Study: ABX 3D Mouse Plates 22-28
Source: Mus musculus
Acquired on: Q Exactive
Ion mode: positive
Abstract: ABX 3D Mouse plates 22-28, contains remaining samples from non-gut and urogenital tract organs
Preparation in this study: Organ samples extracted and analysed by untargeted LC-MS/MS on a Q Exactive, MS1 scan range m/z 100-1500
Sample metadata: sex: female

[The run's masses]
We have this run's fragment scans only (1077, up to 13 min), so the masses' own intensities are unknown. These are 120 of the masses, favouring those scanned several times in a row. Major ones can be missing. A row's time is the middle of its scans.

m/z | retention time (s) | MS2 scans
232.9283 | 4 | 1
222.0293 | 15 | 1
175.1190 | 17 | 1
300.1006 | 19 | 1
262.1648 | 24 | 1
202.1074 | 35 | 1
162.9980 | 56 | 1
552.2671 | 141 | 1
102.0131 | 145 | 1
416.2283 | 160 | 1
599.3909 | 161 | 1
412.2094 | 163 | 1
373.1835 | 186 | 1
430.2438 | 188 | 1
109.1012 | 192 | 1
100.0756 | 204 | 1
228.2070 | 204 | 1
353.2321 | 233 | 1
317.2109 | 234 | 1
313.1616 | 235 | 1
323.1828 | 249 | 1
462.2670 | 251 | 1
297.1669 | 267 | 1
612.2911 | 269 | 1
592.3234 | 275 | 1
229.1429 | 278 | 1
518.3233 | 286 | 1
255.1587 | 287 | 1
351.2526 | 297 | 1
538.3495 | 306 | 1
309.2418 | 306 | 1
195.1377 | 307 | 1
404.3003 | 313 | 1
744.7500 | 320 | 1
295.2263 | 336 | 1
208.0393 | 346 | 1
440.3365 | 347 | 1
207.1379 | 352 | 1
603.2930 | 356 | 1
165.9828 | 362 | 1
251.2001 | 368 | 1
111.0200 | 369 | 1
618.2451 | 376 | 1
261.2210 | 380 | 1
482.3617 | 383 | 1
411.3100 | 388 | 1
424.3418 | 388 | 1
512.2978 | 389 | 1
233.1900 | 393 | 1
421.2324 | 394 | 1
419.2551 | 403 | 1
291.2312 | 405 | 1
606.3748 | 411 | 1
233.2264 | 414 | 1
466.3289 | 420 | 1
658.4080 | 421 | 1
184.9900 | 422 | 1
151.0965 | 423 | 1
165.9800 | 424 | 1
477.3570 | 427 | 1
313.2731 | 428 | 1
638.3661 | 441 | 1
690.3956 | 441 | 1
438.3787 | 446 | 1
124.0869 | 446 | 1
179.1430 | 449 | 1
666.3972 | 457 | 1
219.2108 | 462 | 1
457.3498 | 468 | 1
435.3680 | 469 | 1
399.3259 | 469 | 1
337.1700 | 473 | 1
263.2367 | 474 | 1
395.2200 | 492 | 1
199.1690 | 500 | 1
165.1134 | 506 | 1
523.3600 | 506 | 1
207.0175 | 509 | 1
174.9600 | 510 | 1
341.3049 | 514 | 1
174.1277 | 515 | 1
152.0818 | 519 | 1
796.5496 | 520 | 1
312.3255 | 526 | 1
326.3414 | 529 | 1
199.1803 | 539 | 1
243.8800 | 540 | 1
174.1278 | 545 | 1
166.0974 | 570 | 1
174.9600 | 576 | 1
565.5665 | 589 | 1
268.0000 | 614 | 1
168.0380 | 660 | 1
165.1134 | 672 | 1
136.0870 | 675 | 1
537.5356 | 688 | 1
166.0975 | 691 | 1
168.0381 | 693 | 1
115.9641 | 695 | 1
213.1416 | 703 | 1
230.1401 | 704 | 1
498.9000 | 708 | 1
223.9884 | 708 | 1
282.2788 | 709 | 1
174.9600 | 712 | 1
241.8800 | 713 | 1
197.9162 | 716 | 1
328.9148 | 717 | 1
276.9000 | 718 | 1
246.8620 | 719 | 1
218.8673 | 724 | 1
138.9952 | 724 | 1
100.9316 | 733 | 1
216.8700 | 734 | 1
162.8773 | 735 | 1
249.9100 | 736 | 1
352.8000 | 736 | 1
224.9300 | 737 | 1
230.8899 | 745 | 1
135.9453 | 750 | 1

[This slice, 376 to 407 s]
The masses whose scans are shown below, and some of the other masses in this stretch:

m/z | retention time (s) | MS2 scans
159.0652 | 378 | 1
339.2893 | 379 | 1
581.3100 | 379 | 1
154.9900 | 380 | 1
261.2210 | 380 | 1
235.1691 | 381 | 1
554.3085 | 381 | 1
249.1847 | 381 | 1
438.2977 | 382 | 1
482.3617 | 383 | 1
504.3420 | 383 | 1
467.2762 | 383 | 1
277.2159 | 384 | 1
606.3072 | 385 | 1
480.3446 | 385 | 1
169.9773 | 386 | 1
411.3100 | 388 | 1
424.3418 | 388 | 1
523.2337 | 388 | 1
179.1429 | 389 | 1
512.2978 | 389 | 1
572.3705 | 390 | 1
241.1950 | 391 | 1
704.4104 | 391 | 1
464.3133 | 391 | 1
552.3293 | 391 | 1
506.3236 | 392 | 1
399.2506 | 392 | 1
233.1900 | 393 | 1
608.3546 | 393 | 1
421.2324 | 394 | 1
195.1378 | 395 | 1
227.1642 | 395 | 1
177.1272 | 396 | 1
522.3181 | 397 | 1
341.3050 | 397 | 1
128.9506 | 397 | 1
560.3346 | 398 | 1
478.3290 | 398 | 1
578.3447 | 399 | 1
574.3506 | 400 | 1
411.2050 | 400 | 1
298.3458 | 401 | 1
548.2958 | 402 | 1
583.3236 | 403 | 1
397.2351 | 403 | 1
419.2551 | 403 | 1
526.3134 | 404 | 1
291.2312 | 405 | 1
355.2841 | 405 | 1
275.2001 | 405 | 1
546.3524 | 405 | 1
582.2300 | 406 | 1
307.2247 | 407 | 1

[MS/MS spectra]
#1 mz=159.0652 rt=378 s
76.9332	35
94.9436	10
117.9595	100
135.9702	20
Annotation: Reads as inorganic or metal-containing ion.

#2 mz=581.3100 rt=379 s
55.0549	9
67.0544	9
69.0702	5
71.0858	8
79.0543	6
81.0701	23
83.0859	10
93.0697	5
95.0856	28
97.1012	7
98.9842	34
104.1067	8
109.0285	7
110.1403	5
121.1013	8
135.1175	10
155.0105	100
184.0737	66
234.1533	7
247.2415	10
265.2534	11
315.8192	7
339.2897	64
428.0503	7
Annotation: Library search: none. Formula: undetermined. Fragments with one fitting formula: 135.1175 C10H15+, 121.1013 C9H13+, 109.0285 C6H5O2+, 104.1067 C5H14NO+, 97.1012 C7H13+, 95.0856 C7H11+, 93.0697 C7H9+, 83.0859 C6H11+, 81.0701 C6H9+, 79.0543 C6H7+, 71.0858 C5H11+, 67.0544 C5H7+, 55.0549 C4H7+.

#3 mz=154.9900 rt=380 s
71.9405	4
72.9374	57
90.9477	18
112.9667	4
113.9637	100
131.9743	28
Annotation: Reads as inorganic or metal-containing ion.

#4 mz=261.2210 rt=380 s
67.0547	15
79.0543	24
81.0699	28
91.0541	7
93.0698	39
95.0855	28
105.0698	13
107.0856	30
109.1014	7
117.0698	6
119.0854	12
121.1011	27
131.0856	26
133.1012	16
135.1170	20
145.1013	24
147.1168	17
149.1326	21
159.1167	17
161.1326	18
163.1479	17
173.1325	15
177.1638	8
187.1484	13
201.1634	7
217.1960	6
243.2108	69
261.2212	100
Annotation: Tentatively the lipid FA 18:3 (C18H30O2, [M+H-H2O]+).
Peak assignments: m/z 261.2212 C18H29O+ precursor; m/z 243.2108 C18H27+ loss of H2O; m/z 217.1960 C16H25+ loss of C2H4O; m/z 201.1634 C15H21+ loss of C3H8O; m/z 187.1484 C14H19+ loss of C4H10O; m/z 177.1638 C13H21+ loss of C5H8O; m/z 173.1325 C13H17+ loss of C5H12O; m/z 163.1479 C12H19+ loss of C6H10O; m/z 161.1326 C12H17+; m/z 159.1167 C12H15+; m/z 149.1326 C11H17+; m/z 147.1168 C11H15+; m/z 145.1013 C11H13+; m/z 135.1170 C10H15+; m/z 133.1012 C10H13+; m/z 131.0856 C10H11+; m/z 121.1011 C9H13+; m/z 119.0854 C9H11+; m/z 117.0698 C9H9+; m/z 109.1014 C8H13+; m/z 107.0856 C8H11+; m/z 105.0698 C8H9+; m/z 95.0855 C7H11+; m/z 93.0698 C7H9+; m/z 91.0541 C7H7+; m/z 81.0699 C6H9+; m/z 79.0543 C6H7+; m/z 67.0547 C5H7+

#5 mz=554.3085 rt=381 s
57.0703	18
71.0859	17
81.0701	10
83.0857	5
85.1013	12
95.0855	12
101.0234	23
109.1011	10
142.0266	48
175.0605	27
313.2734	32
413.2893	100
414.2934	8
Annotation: Probably PE 20:1;O2, C25H48NO10P, as [M+H]+.
Peak assignments: m/z 413.2893 C23H41O6+; m/z 313.2734 C19H37O3+; m/z 175.0605 C7H11O5+; m/z 142.0266 C2H9NO4P+; m/z 109.1011 C8H13+; m/z 101.0234 C4H5O3+; m/z 95.0855 C7H11+; m/z 85.1013 C6H13+; m/z 83.0857 C6H11+; m/z 81.0701 C6H9+; m/z 71.0859 C5H11+; m/z 57.0703 C4H9+

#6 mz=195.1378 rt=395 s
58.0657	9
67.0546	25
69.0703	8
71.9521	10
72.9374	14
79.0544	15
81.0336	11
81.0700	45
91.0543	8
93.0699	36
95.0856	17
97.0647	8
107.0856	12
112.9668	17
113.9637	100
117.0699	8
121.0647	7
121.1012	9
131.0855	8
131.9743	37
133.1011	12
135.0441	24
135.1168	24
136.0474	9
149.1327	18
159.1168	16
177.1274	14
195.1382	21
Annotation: C12H19O2+; most likely C12H18O2 as [M+H]+. No structure assigned. Class: Lactones.
Peak assignments: m/z 195.1382 C12H19O2+ precursor; m/z 177.1274 C12H17O+ loss of H2O; m/z 159.1168 C12H15+ loss of 2 H2O; m/z 149.1327 C11H17+ loss of CH2O2; m/z 135.1168 C10H15+ loss of C2H4O2; m/z 133.1011 C10H13+ loss of C2H6O2; m/z 131.0855 C10H11+; m/z 121.1012 C9H13+ loss of C3H6O2; m/z 121.0647 C8H9O+ loss of C4H10O; m/z 117.0699 C9H9+; m/z 107.0856 C8H11+ loss of C4H8O2; m/z 97.0647 C6H9O+ loss of C6H10O; m/z 95.0856 C7H11+; m/z 93.0699 C7H9+; m/z 91.0543 C7H7+; m/z 81.0700 C6H9+; m/z 81.0336 C5H5O+; m/z 79.0544 C6H7+; m/z 69.0703 C5H9+; m/z 67.0546 C5H7+

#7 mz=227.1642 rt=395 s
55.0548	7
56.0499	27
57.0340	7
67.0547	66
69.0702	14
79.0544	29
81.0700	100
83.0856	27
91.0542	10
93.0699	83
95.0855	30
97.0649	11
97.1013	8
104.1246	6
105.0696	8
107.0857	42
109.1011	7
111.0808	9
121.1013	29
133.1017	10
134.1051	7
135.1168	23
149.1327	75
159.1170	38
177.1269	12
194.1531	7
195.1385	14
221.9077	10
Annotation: C13H23O3+; most likely C13H22O3 as [M+H]+. No structure assigned. Class: Fatty Acyls.
Peak assignments: m/z 195.1385 C12H19O2+ loss of CH4O; m/z 177.1269 C12H17O+; m/z 159.1170 C12H15+; m/z 149.1327 C11H17+ loss of C2H6O3; m/z 135.1168 C10H15+ loss of C3H8O3; m/z 133.1017 C10H13+; m/z 121.1013 C9H13+; m/z 111.0808 C7H11O+; m/z 109.1011 C8H13+; m/z 107.0857 C8H11+; m/z 105.0696 C8H9+; m/z 97.1013 C7H13+; m/z 97.0649 C6H9O+; m/z 95.0855 C7H11+; m/z 93.0699 C7H9+; m/z 91.0542 C7H7+; m/z 83.0856 C6H11+; m/z 81.0700 C6H9+; m/z 79.0544 C6H7+; m/z 69.0702 C5H9+; m/z 67.0547 C5H7+; m/z 57.0340 C3H5O+; m/z 55.0548 C4H7+

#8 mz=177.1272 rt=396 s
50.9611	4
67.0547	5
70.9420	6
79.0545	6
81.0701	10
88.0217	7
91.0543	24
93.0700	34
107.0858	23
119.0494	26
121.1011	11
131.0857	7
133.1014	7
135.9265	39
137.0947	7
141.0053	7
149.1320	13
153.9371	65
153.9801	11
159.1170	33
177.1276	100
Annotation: Comes out with scan 6, and together they fit one molecule, C12H18O2, as [M+H]+ there and [M+H-H2O]+ here. That would make the ion C12H17O+.
Peak assignments: m/z 177.1276 C12H17O+ precursor; m/z 159.1170 C12H15+ loss of H2O; m/z 149.1320 C11H17+ loss of CO; m/z 133.1014 C10H13+ loss of C2H4O; m/z 131.0857 C10H11+ loss of C2H6O; m/z 121.1011 C9H13+ loss of C3H4O; m/z 119.0494 C8H7O+ loss of C4H10; m/z 107.0858 C8H11+ loss of C4H6O; m/z 93.0700 C7H9+ loss of C5H8O; m/z 91.0543 C7H7+ loss of C5H10O; m/z 81.0701 C6H9+ loss of C6H8O; m/z 79.0545 C6H7+ loss of C6H10O; m/z 67.0547 C5H7+

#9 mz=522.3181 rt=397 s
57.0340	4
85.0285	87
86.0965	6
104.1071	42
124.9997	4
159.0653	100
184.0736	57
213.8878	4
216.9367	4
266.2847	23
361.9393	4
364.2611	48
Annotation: Tentatively the lipid PE O-20:2;O (C25H48NO8P, [M+H]+).
Peak assignments: m/z 364.2611 C18H39NO4P+; m/z 266.2847 C18H36N+; m/z 184.0736 C5H15NO4P+; m/z 159.0653 C7H11O4+; m/z 124.9997 C2H6O4P+; m/z 104.1071 C5H14NO+; m/z 86.0965 C5H12N+; m/z 85.0285 C4H5O2+; m/z 57.0340 C3H5O+

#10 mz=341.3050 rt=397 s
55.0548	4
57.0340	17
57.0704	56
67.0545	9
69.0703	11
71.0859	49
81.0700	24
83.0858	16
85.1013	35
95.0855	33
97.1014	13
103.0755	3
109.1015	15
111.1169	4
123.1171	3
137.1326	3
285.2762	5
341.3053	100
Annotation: Probably MG 18:0, C21H42O4, as [M+H-H2O]+.
Peak assignments: m/z 341.3053 C21H41O3+ precursor; m/z 137.1326 C10H17+; m/z 123.1171 C9H15+; m/z 111.1169 C8H15+; m/z 109.1015 C8H13+; m/z 103.0755 C5H11O2+; m/z 97.1014 C7H13+; m/z 95.0855 C7H11+; m/z 85.1013 C6H13+; m/z 83.0858 C6H11+; m/z 81.0700 C6H9+; m/z 71.0859 C5H11+; m/z 69.0703 C5H9+; m/z 67.0545 C5H7+; m/z 57.0704 C4H9+; m/z 57.0340 C3H5O+; m/z 55.0548 C4H7+

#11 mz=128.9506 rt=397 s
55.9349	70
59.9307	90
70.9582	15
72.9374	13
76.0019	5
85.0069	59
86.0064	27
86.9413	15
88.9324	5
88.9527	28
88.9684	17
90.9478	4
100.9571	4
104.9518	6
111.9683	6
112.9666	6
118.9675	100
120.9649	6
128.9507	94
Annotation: Reads as inorganic or metal-containing ion.

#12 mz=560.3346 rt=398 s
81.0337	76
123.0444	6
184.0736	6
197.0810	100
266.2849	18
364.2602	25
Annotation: Best ion formula, uncertain: C28H51NO8P+. Another ion of the same compound would help confirm this.
Peak assignments: m/z 364.2602 C18H39NO4P+; m/z 266.2849 C18H36N+; m/z 197.0810 C10H13O4+; m/z 184.0736 C5H15NO4P+; m/z 123.0444 C7H7O2+; m/z 81.0337 C5H5O+

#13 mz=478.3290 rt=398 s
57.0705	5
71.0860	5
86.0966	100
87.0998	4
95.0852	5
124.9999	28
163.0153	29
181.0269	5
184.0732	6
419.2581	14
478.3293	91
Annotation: Probably LPC 16:0, C24H50NO7P, as [M+H-H2O]+.
Peak assignments: m/z 478.3293 C24H49NO6P+ precursor; m/z 184.0732 C5H15NO4P+; m/z 181.0269 C5H10O5P+; m/z 163.0153 C5H8O4P+; m/z 124.9999 C2H6O4P+; m/z 95.0852 C7H11+; m/z 86.0966 C5H12N+; m/z 71.0860 C5H11+; m/z 57.0705 C4H9+

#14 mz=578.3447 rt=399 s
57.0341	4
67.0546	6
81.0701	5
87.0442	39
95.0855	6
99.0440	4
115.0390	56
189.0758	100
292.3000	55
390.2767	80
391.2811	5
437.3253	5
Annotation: Best ion formula, uncertain: C28H53NO9P+.
Peak assignments: m/z 437.3253 C26H45O5+; m/z 390.2767 C20H41NO4P+; m/z 292.3000 C20H38N+; m/z 189.0758 C8H13O5+; m/z 115.0390 C5H7O3+; m/z 99.0440 C5H7O2+; m/z 95.0855 C7H11+; m/z 87.0442 C4H7O2+; m/z 81.0701 C6H9+; m/z 67.0546 C5H7+; m/z 57.0341 C3H5O+

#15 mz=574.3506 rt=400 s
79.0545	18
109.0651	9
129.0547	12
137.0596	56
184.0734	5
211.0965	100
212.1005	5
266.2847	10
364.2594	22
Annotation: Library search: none. Ranked ion formulas (unconfirmed): C29H53NO8P+, score 0.61. The first would be C29H52NO8P as [M+H]+. If C29H53NO8P+: fragments: 266.2847 C18H36N+, 211.0965 C11H15O4+, 184.0734 C5H15NO4P+, 137.0596 C8H9O2+, 129.0547 C6H9O3+, 109.0651 C7H9O+, 79.0545 C6H7+.

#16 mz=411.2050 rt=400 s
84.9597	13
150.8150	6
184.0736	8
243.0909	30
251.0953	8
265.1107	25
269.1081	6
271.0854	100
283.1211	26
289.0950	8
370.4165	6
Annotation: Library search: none. Ranked ion formulas (unconfirmed): C18H35O8S+, score 0.09.

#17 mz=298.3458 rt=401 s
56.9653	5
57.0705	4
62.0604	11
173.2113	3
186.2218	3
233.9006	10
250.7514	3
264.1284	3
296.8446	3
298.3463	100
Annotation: Best ion formula, uncertain: C20H44N+. This scan alone may not settle the call.

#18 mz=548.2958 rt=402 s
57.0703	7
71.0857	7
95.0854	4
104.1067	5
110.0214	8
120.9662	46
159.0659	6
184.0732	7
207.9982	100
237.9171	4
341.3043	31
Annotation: Probably LPS 18:0, C24H48NO9P, as [M+Na]+.
Peak assignments: m/z 341.3043 C21H41O3+; m/z 207.9982 C3H8NNaO6P+; m/z 159.0659 C7H11O4+; m/z 110.0214 C3H5NNaO2+; m/z 104.1067 C5H14NO+; m/z 95.0854 C7H11+; m/z 71.0857 C5H11+; m/z 57.0703 C4H9+

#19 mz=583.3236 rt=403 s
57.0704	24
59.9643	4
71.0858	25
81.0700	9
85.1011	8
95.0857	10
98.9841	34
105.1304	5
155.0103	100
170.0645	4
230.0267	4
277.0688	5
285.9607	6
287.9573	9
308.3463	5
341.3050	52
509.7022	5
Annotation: Probably LPI 18:0, C27H53O12P, as [M+H-H2O]+.
Peak assignments: m/z 341.3050 C21H41O3+; m/z 277.0688 C7H18O9P+; m/z 155.0103 C3H8O5P+; m/z 98.9841 H4O4P+; m/z 95.0857 C7H11+; m/z 85.1011 C6H13+; m/z 81.0700 C6H9+; m/z 71.0858 C5H11+; m/z 57.0704 C4H9+

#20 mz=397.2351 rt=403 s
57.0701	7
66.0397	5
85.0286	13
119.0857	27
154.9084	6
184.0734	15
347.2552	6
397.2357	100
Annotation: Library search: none. Ranked ion formulas (unconfirmed): C18H38O7P+, score 0.33. Fragments with one fitting formula: 119.0857 C9H11+, 85.0286 C4H5O2+, 57.0701 C4H9+.

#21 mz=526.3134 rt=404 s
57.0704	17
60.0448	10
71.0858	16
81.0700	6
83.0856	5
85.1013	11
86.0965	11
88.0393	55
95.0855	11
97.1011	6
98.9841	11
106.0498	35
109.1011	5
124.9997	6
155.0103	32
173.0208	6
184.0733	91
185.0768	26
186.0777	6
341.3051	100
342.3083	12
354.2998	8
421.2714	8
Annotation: Comes out with scan 18, and together they fit one molecule, C24H48NO9P, as [M+Na]+ there and [M+H]+ here. Tentatively the lipid LPS 18:0 (C24H48NO9P, [M+H]+).
Peak assignments: m/z 421.2714 C21H42O6P+; m/z 354.2998 C21H40NO3+; m/z 341.3051 C21H41O3+; m/z 184.0733 C5H15NO4P+; m/z 173.0208 C3H10O6P+; m/z 155.0103 C3H8O5P+; m/z 124.9997 C2H6O4P+; m/z 109.1011 C8H13+; m/z 106.0498 C3H8NO3+; m/z 98.9841 H4O4P+; m/z 97.1011 C7H13+; m/z 95.0855 C7H11+; m/z 88.0393 C3H6NO2+; m/z 86.0965 C5H12N+; m/z 85.1013 C6H13+; m/z 83.0856 C6H11+; m/z 81.0700 C6H9+; m/z 71.0858 C5H11+; m/z 60.0448 C2H6NO+; m/z 57.0704 C4H9+

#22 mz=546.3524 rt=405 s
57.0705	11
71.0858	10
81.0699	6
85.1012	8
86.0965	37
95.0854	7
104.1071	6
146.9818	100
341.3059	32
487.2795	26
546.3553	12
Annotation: C26H54NNaO7P+; most likely C26H54NO7P as [M+Na]+. No structure assigned. Class: Glycerophospholipids.
Peak assignments: m/z 546.3553 C26H54NNaO7P+ precursor; m/z 487.2795 C23H45NaO7P+ loss of C3H9N; m/z 341.3059 C21H41O3+; m/z 146.9818 C2H5NaO4P+; m/z 104.1071 C5H14NO+; m/z 95.0854 C7H11+; m/z 86.0965 C5H12N+; m/z 85.1012 C6H13+; m/z 81.0699 C6H9+; m/z 71.0858 C5H11+; m/z 57.0705 C4H9+

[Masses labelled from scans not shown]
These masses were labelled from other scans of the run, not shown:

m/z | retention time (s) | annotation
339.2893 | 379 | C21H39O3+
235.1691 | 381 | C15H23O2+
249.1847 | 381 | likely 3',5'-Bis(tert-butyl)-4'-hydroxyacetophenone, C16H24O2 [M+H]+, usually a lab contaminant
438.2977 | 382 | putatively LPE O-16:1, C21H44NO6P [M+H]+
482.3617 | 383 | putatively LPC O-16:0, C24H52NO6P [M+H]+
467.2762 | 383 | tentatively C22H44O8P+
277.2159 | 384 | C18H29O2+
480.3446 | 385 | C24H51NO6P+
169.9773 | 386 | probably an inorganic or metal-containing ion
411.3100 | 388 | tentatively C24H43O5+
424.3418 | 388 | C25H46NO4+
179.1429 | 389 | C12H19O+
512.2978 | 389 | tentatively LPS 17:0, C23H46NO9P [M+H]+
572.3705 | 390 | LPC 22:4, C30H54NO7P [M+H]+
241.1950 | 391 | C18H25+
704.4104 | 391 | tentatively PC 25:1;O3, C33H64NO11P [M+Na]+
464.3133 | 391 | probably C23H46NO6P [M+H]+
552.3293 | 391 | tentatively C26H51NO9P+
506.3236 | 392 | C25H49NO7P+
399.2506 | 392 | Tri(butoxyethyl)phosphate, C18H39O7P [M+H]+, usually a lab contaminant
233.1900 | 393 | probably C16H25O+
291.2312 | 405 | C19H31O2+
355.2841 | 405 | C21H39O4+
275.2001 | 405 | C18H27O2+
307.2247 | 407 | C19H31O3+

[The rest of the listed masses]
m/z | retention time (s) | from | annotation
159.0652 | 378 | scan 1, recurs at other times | probably an inorganic or metal-containing ion (perhaps background, or a peak's tail)
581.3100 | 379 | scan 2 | unknown
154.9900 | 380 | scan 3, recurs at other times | probably an inorganic or metal-containing ion (perhaps background, or a peak's tail)
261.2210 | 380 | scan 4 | tentatively FA 18:3, C18H30O2 [M+H-H2O]+
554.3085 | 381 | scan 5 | likely PE 20:1;O2, C25H48NO10P [M+H]+
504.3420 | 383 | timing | probably [M+Na]+ of the molecule that gives 482.3617 (putatively LPC O-16:0)
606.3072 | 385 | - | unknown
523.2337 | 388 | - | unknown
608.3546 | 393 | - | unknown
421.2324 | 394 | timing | probably [M+Na]+ of the molecule that gives 399.2506 (Tri(butoxyethyl)phosphate), usually a lab contaminant
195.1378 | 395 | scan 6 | probably C12H18O2 [M+H]+
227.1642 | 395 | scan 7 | probably C13H22O3 [M+H]+
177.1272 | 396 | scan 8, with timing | probably [M+H-H2O]+ of the molecule that gives 195.1378 (C12H18O2)
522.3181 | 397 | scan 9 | tentatively PE O-20:2;O, C25H48NO8P [M+H]+
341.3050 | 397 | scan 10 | likely MG 18:0, C21H42O4 [M+H-H2O]+
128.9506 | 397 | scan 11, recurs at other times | probably an inorganic or metal-containing ion (perhaps background, or a peak's tail)
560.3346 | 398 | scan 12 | tentatively C28H51NO8P+
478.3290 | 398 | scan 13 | likely LPC 16:0, C24H50NO7P [M+H-H2O]+
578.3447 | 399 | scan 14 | tentatively C28H53NO9P+
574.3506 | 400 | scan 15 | unknown
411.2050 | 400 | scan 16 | unknown
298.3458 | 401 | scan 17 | tentatively C20H44N+
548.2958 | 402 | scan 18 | likely LPS 18:0, C24H48NO9P [M+Na]+
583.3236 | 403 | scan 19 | likely LPI 18:0, C27H53O12P [M+H-H2O]+
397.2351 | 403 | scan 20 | unknown
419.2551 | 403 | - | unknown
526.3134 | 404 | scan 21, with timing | probably [M+H]+ of the molecule that gives 548.2958 (likely LPS 18:0)
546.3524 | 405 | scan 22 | probably C26H54NO7P [M+Na]+
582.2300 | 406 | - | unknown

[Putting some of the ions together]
- At 383 s, 2 masses probably come from one molecule, putatively LPC O-16:0 (C24H52NO6P): 482.3617 [M+H]+ and 504.3420 [M+Na]+.
- At 392 s, 2 masses probably come from one molecule, Tri(butoxyethyl)phosphate (C18H39O7P), usually a lab contaminant: 399.2506 [M+H]+ and 421.2324 [M+Na]+.
- At 395 s, 2 masses probably come from one molecule, C12H18O2: 195.1378 [M+H]+ and 177.1272 [M+H-H2O]+.
- At 402 s, 2 masses probably come from one molecule, likely LPS 18:0 (C24H48NO9P): 548.2958 [M+Na]+ and 526.3134 [M+H]+.